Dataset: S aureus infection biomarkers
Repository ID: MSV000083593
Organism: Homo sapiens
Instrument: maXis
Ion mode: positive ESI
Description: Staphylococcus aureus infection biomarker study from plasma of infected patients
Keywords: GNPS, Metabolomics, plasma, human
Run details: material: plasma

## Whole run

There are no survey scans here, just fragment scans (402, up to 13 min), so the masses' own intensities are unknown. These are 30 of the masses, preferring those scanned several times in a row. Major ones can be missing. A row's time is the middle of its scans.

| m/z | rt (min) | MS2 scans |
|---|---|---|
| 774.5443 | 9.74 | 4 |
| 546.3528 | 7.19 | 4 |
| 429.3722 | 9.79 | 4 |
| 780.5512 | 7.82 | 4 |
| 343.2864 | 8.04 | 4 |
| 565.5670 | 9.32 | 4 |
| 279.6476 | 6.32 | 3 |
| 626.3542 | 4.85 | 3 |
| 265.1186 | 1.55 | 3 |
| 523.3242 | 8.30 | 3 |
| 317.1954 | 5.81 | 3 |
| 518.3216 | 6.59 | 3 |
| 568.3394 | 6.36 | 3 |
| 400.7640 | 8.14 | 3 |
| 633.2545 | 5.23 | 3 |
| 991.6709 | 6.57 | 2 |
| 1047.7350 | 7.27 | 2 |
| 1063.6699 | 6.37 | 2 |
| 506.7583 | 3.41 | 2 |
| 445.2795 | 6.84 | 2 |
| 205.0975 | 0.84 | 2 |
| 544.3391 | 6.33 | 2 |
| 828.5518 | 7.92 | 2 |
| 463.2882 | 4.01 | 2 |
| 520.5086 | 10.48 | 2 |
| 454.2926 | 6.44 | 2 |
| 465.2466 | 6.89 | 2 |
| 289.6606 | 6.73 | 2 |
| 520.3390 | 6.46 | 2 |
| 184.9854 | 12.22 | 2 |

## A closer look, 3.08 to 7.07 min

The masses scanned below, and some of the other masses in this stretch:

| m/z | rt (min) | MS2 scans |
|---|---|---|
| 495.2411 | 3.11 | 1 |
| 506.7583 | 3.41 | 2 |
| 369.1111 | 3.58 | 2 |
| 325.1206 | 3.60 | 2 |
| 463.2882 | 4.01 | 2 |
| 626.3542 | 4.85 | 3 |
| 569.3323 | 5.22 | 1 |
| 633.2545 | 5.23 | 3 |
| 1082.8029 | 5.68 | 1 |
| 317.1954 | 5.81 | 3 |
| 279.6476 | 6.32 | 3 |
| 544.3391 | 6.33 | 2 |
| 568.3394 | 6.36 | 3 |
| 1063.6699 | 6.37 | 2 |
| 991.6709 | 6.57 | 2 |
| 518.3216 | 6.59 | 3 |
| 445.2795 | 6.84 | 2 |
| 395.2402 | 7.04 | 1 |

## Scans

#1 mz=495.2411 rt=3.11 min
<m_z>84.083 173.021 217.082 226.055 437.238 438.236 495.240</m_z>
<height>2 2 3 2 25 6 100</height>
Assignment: Tentative composition C20H40NaO12+.
Peak formulas, by exact mass: 495.240 C20H40NaO12+ (precursor); 437.238 C20H37O10+

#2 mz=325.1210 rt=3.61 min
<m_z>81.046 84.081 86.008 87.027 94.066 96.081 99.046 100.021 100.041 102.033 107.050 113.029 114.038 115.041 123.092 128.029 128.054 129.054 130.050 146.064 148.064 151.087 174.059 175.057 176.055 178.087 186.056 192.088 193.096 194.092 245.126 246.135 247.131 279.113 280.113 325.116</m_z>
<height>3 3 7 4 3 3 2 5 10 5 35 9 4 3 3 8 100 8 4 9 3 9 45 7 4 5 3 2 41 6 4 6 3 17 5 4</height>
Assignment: Likely CC1(C)SC(CNC(=O)COc2ccccc2)NC1C(=O)O (C15H20N2O4S, [M+H]+).
Peak formulas, by exact mass: 178.087 C10H12NO2+; 175.057 C11H11S+; 174.059 C7H12NO2S+ (*CC1NC(C(=O)O)C(C)(C)S1); 151.087 C8H11N2O+; 146.064 C6H12NOS+; 129.054 C6H9O3+; 128.054 C6H10NS+; 107.050 C7H7O+ (*COc1ccccc1); 100.021 C4H6NS+
Candidates for C15H20N2O4S [M+H]+, with the chance of each: CC1(C)SC(CNC(=O)COc2ccccc2)NC1C(=O)O 0.73; something else 0.27

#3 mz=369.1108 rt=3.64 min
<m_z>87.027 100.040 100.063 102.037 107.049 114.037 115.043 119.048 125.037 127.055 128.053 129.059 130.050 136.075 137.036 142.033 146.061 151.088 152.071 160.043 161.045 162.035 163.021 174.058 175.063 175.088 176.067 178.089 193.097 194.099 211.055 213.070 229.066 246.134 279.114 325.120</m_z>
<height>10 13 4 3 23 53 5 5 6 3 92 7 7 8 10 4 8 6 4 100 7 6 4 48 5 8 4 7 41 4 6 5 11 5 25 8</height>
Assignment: [M+H]+ of C16H20N2O6S; best candidate, uncertain: Penicilloic V Acid, CC1(C)SC(C(NC(=O)COc2ccccc2)C(=O)O)NC1C(=O)O. Likely class: Carboxylic acids and derivatives.
Peak formulas, by exact mass: 213.070 C9H13N2O2S+; 211.055 C9H11N2O2S+; 193.097 C10H13N2O2+; 178.089 C7H16NO2S+; 175.088 C10H11N2O+; 174.058 C7H12NO2S+; 163.021 C9H7OS+; 160.043 C6H10NO2S+; 151.088 C8H11N2O+; 146.061 C9H8NO+; 142.033 C6H8NOS+; 136.075 C8H10NO+; 130.050 C5H8NO3+; 128.053 C6H10NS+; 119.048 C8H7O+; 114.037 C5H8NS+; 107.049 C7H7O+; 100.040 C4H6NO2+; 87.027 C4H7S+
Candidates for C16H20N2O6S [M+H]+, with the chance of each: Penicilloic V Acid, CC1(C)SC(C(NC(=O)COc2ccccc2)C(=O)O)NC1C(=O)O 0.66; something else 0.34

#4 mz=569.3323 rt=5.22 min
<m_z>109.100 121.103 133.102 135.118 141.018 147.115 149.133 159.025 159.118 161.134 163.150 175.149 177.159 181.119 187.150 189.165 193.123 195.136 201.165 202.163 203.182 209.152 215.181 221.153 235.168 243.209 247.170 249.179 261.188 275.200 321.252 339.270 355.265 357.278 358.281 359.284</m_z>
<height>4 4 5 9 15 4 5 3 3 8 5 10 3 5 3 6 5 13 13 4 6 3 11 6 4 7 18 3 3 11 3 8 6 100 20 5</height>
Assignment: [M+H]+, C30H48O10, CC(CCC(=O)O)C1CCC2C3C(O)CC4CC(OC5OC(C(=O)O)C(O)C(O)C5O)CCC4(C)C3CCC12C, 23-carboxy-7-hydroxy-24-norcholan-3-yl b-D-glucopyranosiduronic acid [level 2] The isomer CC(CCC(=O)O)C1CCC2C3CCC4CC(OC5OC(C(=O)O)C(O)C(O)C5O)CCC4(C)C3CC(O)C12C fits about as well.
Peak formulas, by exact mass: 357.278 C24H37O2+; 355.265 C24H35O2+; 275.200 C18H27O2+; 247.170 C16H23O2+; 221.153 C14H21O2+; 193.123 C12H17O2+; 175.149 C13H19+; 149.133 C11H17+; 141.018 C6H5O4+; 135.118 C10H15+

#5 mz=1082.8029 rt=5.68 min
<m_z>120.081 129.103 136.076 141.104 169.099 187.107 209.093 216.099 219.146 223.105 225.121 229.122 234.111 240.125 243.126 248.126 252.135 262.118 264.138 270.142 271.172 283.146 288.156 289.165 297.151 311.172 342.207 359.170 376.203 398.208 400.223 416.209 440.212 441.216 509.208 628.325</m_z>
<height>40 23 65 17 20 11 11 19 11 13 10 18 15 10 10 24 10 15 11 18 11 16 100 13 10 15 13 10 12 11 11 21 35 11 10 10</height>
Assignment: Small ions: 136.076 C8H10NO+, 120.081 C8H10N+.

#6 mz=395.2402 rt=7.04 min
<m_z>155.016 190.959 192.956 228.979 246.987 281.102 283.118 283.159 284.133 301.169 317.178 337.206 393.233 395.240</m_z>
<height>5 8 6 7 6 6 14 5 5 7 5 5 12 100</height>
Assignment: Composition C20H36NaO6+; not identified further. This ion alone may not settle the call.

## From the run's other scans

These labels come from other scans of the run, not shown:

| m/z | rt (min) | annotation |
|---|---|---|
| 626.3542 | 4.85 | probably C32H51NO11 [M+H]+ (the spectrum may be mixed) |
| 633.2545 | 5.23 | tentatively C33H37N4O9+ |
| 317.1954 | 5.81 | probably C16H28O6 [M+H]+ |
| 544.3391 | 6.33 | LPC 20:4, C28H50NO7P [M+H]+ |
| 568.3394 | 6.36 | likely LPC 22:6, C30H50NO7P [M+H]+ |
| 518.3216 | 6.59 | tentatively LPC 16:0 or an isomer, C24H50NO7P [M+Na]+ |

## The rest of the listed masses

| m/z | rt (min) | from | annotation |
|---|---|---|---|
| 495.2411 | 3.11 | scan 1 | tentatively C20H40NaO12+ |
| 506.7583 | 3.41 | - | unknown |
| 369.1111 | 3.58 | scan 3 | tentatively Penicilloic V Acid, C16H20N2O6S [M+H]+ |
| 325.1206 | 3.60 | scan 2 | likely CC1(C)SC(CNC(=O)COc2ccccc2)NC1C(=O)O, C15H20N2O4S [M+H]+ |
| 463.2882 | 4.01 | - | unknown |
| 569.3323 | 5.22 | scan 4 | putatively 23-carboxy-7-hydroxy-24-norcholan-3-yl b-D-glucopyranosiduronic acid or an isomer, C30H48O10 [M+H]+ |
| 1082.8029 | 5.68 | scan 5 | unknown |
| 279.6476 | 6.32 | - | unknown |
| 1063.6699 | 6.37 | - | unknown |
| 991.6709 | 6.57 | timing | probably [2M+H]+ of the molecule that gives 518.3216 (tentatively LPC 16:0 or an isomer) |
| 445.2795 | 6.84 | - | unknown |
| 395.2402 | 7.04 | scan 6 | probably C20H36NaO6+ |

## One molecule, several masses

- At 6.59 min, 2 masses probably come from one molecule, tentatively LPC 16:0 or an isomer (C24H50NO7P): 518.3216 [M+Na]+ and 991.6709 [2M+H]+.